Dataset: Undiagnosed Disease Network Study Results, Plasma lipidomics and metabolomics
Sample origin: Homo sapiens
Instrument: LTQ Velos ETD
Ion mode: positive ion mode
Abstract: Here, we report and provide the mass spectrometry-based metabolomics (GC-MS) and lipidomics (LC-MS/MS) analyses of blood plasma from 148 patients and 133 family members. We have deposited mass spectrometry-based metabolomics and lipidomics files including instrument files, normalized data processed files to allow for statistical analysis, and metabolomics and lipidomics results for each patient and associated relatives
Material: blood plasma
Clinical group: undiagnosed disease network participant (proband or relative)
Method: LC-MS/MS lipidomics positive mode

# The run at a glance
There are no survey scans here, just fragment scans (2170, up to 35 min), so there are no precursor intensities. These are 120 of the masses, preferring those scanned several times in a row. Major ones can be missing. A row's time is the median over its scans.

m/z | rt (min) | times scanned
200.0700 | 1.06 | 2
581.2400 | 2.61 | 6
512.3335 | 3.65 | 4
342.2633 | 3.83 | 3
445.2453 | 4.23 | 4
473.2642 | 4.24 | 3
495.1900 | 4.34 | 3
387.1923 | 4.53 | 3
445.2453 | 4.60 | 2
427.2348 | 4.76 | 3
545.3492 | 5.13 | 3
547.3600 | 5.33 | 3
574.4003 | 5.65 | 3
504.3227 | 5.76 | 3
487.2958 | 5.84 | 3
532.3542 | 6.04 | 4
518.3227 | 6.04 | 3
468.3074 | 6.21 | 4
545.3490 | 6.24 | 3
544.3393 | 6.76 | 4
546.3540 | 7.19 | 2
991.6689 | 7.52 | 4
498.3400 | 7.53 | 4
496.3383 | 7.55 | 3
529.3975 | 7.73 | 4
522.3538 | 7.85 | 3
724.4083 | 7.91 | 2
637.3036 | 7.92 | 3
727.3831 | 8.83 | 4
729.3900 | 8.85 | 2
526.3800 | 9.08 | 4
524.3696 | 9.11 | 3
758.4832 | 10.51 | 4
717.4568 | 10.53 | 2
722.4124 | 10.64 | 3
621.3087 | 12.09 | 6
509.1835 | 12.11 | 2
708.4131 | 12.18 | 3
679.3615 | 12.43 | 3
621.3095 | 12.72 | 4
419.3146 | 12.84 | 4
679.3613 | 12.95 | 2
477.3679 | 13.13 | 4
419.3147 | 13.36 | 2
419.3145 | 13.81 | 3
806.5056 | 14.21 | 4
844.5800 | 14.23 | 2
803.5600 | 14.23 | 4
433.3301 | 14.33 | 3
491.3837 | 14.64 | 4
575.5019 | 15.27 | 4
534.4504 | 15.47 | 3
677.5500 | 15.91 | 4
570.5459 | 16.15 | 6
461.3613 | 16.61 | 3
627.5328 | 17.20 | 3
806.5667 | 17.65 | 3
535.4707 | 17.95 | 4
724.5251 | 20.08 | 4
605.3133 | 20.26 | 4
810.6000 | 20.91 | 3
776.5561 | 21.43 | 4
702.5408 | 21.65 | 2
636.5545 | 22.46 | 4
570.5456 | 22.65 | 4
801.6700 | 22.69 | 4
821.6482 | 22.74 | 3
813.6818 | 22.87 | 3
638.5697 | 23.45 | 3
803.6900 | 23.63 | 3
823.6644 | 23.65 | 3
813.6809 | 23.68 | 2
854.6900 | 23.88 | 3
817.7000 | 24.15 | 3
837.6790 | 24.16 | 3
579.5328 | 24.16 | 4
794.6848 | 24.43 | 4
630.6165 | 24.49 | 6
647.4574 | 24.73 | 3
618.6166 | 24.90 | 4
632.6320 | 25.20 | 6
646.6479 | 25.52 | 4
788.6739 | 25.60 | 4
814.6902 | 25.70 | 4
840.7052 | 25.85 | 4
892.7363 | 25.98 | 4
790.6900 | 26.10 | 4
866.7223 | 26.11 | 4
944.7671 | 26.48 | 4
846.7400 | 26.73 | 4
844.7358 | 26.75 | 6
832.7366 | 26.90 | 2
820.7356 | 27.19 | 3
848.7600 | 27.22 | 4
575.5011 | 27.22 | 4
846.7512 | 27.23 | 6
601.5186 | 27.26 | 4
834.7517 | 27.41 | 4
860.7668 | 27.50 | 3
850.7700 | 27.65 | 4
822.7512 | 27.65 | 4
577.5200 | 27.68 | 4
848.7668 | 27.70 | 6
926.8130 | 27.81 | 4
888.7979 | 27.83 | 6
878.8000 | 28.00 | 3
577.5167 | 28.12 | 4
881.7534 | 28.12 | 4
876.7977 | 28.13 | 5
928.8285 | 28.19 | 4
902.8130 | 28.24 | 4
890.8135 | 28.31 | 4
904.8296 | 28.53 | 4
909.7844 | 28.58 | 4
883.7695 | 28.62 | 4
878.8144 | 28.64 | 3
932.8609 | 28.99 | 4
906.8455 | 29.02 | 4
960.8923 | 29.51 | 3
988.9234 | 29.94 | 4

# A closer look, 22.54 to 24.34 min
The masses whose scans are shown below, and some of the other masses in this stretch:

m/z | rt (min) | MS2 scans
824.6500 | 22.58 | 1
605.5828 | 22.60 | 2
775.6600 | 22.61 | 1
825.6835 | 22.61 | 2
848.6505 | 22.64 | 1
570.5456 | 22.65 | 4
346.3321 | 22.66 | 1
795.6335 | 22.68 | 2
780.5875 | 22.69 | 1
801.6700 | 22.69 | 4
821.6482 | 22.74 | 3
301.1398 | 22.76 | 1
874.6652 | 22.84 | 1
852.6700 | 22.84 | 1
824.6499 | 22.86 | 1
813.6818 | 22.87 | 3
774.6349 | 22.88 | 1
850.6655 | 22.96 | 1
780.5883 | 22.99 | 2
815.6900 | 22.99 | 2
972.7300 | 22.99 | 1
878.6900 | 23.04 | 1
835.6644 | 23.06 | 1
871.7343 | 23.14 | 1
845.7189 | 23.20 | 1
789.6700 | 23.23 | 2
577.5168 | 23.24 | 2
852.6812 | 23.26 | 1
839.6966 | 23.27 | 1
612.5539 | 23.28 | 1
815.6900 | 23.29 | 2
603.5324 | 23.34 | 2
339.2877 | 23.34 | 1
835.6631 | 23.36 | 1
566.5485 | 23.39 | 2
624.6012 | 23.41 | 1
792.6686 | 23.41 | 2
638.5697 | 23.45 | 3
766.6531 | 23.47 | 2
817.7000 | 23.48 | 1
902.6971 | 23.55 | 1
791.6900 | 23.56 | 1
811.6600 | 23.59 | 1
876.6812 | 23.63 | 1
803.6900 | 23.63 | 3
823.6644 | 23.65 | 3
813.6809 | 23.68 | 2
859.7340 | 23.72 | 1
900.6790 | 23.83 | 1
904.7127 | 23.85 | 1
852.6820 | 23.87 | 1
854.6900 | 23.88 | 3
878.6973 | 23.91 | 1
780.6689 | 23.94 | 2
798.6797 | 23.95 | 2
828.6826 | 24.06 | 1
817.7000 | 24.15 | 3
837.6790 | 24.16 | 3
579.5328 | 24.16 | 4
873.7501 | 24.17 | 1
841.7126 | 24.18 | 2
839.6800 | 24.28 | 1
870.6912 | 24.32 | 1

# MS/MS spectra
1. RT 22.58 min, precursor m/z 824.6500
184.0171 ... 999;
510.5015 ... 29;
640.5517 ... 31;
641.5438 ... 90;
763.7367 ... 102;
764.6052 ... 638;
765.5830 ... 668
Ion formula probably C48H91NO7P+. A better scan would help confirm this.

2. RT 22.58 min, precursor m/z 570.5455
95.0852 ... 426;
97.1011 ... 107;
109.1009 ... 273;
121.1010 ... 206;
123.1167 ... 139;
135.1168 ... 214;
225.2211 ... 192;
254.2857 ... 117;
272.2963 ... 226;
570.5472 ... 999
Ion formula probably C35H72NO4+. A better scan would help confirm this. Estimated probability 0.66.
Peaks:
m/z 570.5472 C35H72NO4+ precursor
m/z 225.2211 C15H29O+
m/z 135.1168 C10H15+
m/z 123.1167 C9H15+
m/z 121.1010 C9H13+
m/z 109.1009 C8H13+
m/z 97.1011 C7H13+
m/z 95.0852 C7H11+

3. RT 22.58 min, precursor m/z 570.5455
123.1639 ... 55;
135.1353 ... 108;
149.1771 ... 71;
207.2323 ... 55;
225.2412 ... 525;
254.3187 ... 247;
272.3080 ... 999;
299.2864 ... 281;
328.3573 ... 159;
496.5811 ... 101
Ion formula probably C35H72NO4+. A better scan would help confirm this.

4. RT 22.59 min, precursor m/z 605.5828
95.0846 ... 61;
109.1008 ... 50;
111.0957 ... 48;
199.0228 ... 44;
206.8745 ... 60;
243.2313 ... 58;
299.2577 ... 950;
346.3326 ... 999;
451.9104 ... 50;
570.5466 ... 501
Neutral losses: H2O + NH3 to 570.5466. Small ions: 109.1008 C8H13+.

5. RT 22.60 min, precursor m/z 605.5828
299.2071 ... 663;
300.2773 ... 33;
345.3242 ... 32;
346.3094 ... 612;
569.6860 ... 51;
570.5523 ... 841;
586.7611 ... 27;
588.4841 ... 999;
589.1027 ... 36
Likely inorganic or metal-containing ion. A better scan would help confirm this. Estimated probability 0.78.

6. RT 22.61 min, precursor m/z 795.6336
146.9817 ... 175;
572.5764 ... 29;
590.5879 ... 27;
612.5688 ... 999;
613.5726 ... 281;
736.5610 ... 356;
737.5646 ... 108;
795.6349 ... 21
Likely formula C44H89N2O6P ([M+Na]+, ion C44H89N2NaO6P+). Estimated probability 0.78. Likely class: Sphingolipids.
Peaks:
m/z 795.6349 C44H89N2NaO6P+ precursor
m/z 736.5610 C41H80NNaO6P+ (C3H9N lost)
m/z 146.9817 C2H5NaO4P+

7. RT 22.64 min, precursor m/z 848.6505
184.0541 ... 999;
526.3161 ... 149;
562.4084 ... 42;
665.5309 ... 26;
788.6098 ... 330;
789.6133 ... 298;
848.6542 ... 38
Ion formula probably C50H91NO7P+. A better scan would help confirm this. Much of the strong signal is not assigned to this ion.

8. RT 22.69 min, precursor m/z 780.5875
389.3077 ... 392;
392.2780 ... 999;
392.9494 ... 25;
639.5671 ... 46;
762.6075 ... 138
Ion formula probably C45H83NO7P+. Estimated probability 0.83. Likely class: Glycerophospholipids.
Peaks:
m/z 639.5671 C43H75O3+
m/z 392.2780 C23H38NO4+
m/z 389.3077 C28H39N+•

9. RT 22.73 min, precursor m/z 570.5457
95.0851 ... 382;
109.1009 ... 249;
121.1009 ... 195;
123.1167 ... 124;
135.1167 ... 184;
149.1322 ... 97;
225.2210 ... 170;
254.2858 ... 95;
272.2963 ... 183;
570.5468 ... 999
Ion formula probably C35H72NO4+. A better scan would help confirm this. Estimated probability 0.73.
Peaks:
m/z 570.5468 C35H72NO4+ precursor
m/z 225.2210 C15H29O+
m/z 149.1322 C11H17+
m/z 135.1167 C10H15+
m/z 123.1167 C9H15+
m/z 121.1009 C9H13+
m/z 109.1009 C8H13+
m/z 95.0851 C7H11+

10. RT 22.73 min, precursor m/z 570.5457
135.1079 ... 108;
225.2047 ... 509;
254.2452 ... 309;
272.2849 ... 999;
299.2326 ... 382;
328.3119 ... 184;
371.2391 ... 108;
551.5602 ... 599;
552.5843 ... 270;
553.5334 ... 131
Ion formula probably C35H72NO4+. A better scan would help confirm this. Much of the strong signal is not assigned to this ion.

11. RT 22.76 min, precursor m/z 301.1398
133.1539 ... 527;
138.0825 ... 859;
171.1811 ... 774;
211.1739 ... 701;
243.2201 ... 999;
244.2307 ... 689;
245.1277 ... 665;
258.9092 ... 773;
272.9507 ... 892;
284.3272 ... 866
Ion formula probably C16H22NaO4+. A better scan would help confirm this.

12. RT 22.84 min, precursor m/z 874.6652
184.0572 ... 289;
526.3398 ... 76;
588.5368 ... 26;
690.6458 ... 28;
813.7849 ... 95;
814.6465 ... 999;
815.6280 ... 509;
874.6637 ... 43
A weak lead: PC O-44:7, C52H92NO7P, [M+H]+. A better scan would help confirm this. Estimated probability 0.64.
Peaks:
m/z 874.6637 C52H93NO7P+ precursor
m/z 815.6280 C50H88O6P+ (C2H5NO lost)
m/z 814.6465 C50H89NO5P+ (C2H4O2 lost)

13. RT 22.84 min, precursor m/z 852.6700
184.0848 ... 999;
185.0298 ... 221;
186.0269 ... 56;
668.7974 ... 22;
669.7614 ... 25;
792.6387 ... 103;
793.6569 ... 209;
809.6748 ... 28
Ion formula probably C50H93NO7P+. What was isolated is the M+2 isotope of that ion. Estimated probability 0.55.

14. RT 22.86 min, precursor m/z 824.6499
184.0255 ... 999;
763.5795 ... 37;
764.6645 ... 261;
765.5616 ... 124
Ion formula probably C48H91NO7P+.

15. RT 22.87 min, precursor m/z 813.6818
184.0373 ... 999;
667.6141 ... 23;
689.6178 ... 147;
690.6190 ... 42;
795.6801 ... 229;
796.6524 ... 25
Likely formula C47H93N2O6P ([M+H]+, ion C47H94N2O6P+). Estimated probability 0.80. Likely class: Sphingolipids.
Peaks:
m/z 184.0373 C4H11NO5P+

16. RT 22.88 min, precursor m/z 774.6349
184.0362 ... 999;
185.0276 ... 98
Probably PC O-36:1, C44H88NO7P, as [M+H]+. Estimated probability 0.78.
Peaks:
m/z 184.0362 C4H11NO5P+

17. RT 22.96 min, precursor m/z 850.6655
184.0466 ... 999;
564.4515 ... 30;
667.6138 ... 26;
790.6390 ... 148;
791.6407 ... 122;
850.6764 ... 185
Ion formula probably C50H93NO7P+. A better scan would help confirm this.

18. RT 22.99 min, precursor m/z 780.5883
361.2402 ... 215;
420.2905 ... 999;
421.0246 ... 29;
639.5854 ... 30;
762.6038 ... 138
Ion formula probably C45H83NO7P+. Estimated probability 0.84. Likely class: Glycerophospholipids. A better scan would help confirm this.
Peaks:
m/z 420.2905 C28H38NO2+
m/z 361.2402 C25H31NO+•

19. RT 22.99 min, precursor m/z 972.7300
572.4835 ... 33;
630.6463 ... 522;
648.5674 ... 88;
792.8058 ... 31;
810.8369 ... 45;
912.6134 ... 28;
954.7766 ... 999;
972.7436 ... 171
Ion formula probably C54H102NO13+. A better scan would help confirm this. Much of the strong signal is not assigned to this ion.

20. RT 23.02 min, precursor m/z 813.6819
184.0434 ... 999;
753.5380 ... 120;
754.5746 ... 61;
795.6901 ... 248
Ion formula probably C47H94N2O6P+. Estimated probability 0.59.

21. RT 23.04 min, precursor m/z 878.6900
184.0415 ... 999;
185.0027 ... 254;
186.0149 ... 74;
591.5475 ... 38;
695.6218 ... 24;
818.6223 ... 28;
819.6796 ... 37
Ion formula probably C52H95NO7P+. What was isolated is the M+2 isotope of that ion.

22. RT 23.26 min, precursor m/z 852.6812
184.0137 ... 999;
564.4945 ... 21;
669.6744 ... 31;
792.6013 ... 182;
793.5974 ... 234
Ion formula probably C50H95NO7P+. A better scan would help confirm this. Estimated probability 0.74.
Peaks:
m/z 792.6013 C47H85O7P+•

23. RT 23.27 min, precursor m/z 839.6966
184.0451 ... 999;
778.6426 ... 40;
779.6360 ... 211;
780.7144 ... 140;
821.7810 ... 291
Ion formula probably C49H96N2O6P+. A better scan would help confirm this.

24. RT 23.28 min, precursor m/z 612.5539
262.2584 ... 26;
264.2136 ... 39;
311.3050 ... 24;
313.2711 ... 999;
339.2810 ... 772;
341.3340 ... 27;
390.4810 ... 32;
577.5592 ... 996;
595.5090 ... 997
Ion formula probably C37H74NO5+. Much of the strong signal is not assigned to this ion.

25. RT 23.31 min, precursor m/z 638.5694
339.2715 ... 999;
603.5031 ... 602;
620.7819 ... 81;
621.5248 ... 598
Ion formula probably C39H76NO5+. A better scan would help confirm this. Much of the strong signal is not assigned to this ion.

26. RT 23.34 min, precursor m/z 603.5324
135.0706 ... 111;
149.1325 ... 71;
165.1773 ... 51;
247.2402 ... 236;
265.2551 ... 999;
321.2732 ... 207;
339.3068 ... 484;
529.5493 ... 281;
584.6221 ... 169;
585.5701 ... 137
Ion formula probably C39H71O4+.

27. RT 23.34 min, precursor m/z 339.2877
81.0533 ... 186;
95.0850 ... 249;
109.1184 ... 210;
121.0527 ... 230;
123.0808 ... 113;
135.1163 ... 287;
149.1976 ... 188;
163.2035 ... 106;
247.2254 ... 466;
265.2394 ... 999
Composition C21H39O3+; not identified further. A better scan would help confirm this. Much of the strong signal is not assigned to this ion.

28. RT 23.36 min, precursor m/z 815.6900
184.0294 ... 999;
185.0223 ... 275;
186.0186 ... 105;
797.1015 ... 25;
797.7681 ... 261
Ion formula probably C47H94N2O6P+. What was isolated is the M+2 isotope of that ion.

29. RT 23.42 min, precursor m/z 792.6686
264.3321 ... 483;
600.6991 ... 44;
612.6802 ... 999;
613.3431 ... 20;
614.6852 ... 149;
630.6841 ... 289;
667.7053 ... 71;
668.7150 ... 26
Composition C48H90NO7+; not identified further. A better scan would help confirm this.

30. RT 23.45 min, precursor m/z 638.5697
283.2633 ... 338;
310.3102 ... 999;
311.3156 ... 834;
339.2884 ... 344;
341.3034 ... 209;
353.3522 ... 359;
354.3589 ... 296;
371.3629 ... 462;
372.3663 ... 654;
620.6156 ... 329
Ion formula probably C39H76NO5+.

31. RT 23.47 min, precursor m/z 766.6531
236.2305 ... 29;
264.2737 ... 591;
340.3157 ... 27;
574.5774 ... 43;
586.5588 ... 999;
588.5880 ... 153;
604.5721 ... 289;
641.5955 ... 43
Ion formula probably C46H88NO7+. A better scan would help confirm this.

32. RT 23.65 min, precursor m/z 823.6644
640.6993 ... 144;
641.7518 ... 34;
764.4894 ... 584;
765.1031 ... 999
Composition C46H93N2NaO6P+; not identified further. A better scan would help confirm this. Much of the strong signal is not assigned to this ion.

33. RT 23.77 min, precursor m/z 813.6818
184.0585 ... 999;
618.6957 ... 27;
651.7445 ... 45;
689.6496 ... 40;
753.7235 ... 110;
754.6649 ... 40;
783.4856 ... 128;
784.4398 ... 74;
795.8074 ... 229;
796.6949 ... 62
Ion formula probably C47H94N2O6P+. A better scan would help confirm this. Much of the strong signal is not assigned to this ion.

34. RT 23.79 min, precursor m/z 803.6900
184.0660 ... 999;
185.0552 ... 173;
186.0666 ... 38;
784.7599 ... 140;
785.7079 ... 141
Ion formula probably C46H94N2O6P+. What was isolated is the M+2 isotope of that ion.

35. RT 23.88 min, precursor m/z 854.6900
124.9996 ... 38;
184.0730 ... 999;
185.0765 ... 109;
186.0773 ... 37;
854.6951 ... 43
A weak lead: PC O-42:4, C50H94NO7P, [M+H]+. What was isolated is the M+2 isotope of that ion. Estimated probability 0.70.

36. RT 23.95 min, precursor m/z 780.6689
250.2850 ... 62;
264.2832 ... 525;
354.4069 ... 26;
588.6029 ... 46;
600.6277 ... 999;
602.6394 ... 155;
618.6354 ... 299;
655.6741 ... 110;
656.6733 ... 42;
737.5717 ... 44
Composition C47H90NO7+; not identified further. A better scan would help confirm this.

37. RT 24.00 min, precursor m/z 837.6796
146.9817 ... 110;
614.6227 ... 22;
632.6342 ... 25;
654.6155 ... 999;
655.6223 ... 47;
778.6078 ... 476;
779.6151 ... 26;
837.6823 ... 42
Probably SM 42:1;O2, C47H95N2O6P, as [M+Na]+. Estimated probability 0.83.
Peaks:
m/z 837.6823 C47H95N2NaO6P+ precursor
m/z 778.6078 C44H86NNaO6P+ (C3H9N lost)
m/z 146.9817 C2H5NaO4P+

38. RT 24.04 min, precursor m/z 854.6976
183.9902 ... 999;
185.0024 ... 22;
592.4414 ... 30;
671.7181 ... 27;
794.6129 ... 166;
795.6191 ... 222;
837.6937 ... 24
Ion formula probably C50H97NO7P+. A better scan would help confirm this.

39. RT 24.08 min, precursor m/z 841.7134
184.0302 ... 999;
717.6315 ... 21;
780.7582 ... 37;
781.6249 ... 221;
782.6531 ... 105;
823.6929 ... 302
Ion formula probably C49H98N2O6P+. Estimated probability 0.59.

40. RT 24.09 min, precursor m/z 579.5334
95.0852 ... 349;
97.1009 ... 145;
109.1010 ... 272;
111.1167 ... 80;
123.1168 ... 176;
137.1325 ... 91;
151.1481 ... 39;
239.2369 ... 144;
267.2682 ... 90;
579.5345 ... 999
Ion formula probably C37H71O4+.
Peaks:
m/z 579.5345 C37H71O4+ precursor
m/z 267.2682 C18H35O+
m/z 239.2369 C16H31O+
m/z 151.1481 C11H19+
m/z 137.1325 C10H17+
m/z 123.1168 C9H15+
m/z 111.1167 C8H15+
m/z 109.1010 C8H13+
m/z 97.1009 C7H13+
m/z 95.0852 C7H11+

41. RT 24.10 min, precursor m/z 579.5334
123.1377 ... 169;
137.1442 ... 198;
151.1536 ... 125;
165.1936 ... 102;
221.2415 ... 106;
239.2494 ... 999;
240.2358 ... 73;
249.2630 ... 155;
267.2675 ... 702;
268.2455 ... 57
Composition C37H71O4+; not identified further. A better scan would help confirm this.

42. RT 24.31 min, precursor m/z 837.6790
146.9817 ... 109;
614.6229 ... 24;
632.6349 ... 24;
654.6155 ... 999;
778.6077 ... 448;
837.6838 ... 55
Probably SM 42:1;O2, C47H95N2O6P, as [M+Na]+. Estimated probability 0.83.
Peaks:
m/z 837.6838 C47H95N2NaO6P+ precursor
m/z 778.6077 C44H86NNaO6P+ (C3H9N lost)
m/z 146.9817 C2H5NaO4P+

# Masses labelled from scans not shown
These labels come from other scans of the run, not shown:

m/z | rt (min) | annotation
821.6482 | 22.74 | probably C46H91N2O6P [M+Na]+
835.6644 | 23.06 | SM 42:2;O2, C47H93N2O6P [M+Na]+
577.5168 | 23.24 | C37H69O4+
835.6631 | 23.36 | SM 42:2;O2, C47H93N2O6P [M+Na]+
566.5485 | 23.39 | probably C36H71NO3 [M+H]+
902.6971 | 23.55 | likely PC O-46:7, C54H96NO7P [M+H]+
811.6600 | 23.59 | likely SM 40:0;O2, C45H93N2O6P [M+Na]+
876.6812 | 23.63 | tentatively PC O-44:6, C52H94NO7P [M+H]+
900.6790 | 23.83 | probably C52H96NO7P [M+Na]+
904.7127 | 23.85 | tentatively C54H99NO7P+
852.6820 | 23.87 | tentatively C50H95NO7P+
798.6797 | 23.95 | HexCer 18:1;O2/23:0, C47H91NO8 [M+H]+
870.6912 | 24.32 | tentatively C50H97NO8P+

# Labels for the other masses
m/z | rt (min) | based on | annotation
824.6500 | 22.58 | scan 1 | tentatively C48H91NO7P+
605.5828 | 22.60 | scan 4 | unlabelled
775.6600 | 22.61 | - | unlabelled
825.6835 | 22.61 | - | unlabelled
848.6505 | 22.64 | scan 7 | tentatively C50H91NO7P+ (the spectrum may be mixed)
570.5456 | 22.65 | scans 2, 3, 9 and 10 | tentatively C35H72NO4+
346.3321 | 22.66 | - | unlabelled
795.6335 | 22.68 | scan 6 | probably C44H89N2O6P [M+Na]+
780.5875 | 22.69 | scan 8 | tentatively C45H83NO7P+
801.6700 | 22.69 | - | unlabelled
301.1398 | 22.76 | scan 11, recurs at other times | tentatively C16H22NaO4+ (perhaps background, or a peak's tail)
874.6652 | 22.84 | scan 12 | tentatively PC O-44:7, C52H92NO7P [M+H]+
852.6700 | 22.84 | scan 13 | perhaps an isotope peak of C50H93NO7P+
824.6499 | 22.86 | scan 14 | tentatively C48H91NO7P+
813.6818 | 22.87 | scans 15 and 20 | probably C47H93N2O6P [M+H]+
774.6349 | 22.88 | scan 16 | likely PC O-36:1, C44H88NO7P [M+H]+
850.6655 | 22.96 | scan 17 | tentatively C50H93NO7P+
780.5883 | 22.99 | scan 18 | tentatively C45H83NO7P+
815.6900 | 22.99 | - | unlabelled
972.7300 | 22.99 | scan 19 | tentatively C54H102NO13+ (the spectrum may be mixed)
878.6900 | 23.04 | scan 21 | perhaps an isotope peak of C52H95NO7P+
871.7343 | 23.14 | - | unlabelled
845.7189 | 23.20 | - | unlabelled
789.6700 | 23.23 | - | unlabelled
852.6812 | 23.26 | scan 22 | tentatively C50H95NO7P+
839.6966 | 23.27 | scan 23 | tentatively C49H96N2O6P+
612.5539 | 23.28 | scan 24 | tentatively C37H74NO5+ (the spectrum may be mixed)
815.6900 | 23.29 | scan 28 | perhaps an isotope peak of C47H94N2O6P+
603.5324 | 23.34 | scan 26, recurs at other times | tentatively C39H71O4+ (perhaps background, or a peak's tail)
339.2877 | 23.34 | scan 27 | probably C21H39O3+ (the spectrum may be mixed)
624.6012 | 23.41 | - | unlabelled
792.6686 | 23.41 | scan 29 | probably C48H90NO7+
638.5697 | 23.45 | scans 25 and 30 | tentatively C39H76NO5+ (the spectrum may be mixed)
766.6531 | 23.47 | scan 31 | tentatively C46H88NO7+
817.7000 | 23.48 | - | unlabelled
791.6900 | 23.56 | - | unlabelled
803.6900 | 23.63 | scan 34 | perhaps an isotope peak of C46H94N2O6P+
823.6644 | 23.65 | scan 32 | probably C46H93N2NaO6P+ (the spectrum may be mixed)
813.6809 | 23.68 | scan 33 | tentatively C47H94N2O6P+ (the spectrum may be mixed)
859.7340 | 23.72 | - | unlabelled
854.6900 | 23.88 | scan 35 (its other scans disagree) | perhaps an isotope peak of C50H95NO7P+
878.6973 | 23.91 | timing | probably [M+H]+ of the molecule that gives 900.6790 (C52H96NO7P)
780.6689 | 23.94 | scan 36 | probably C47H90NO7+
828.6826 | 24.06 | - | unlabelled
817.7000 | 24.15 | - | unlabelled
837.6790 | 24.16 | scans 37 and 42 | likely SM 42:1;O2, C47H95N2O6P [M+Na]+
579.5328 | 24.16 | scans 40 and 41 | tentatively C37H71O4+
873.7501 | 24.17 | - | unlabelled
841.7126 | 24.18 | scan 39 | tentatively C49H98N2O6P+
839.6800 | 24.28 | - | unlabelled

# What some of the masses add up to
- At 23.83 min, 2 masses probably come from one molecule, C52H96NO7P: 900.6790 [M+Na]+ and 878.6973 [M+H]+.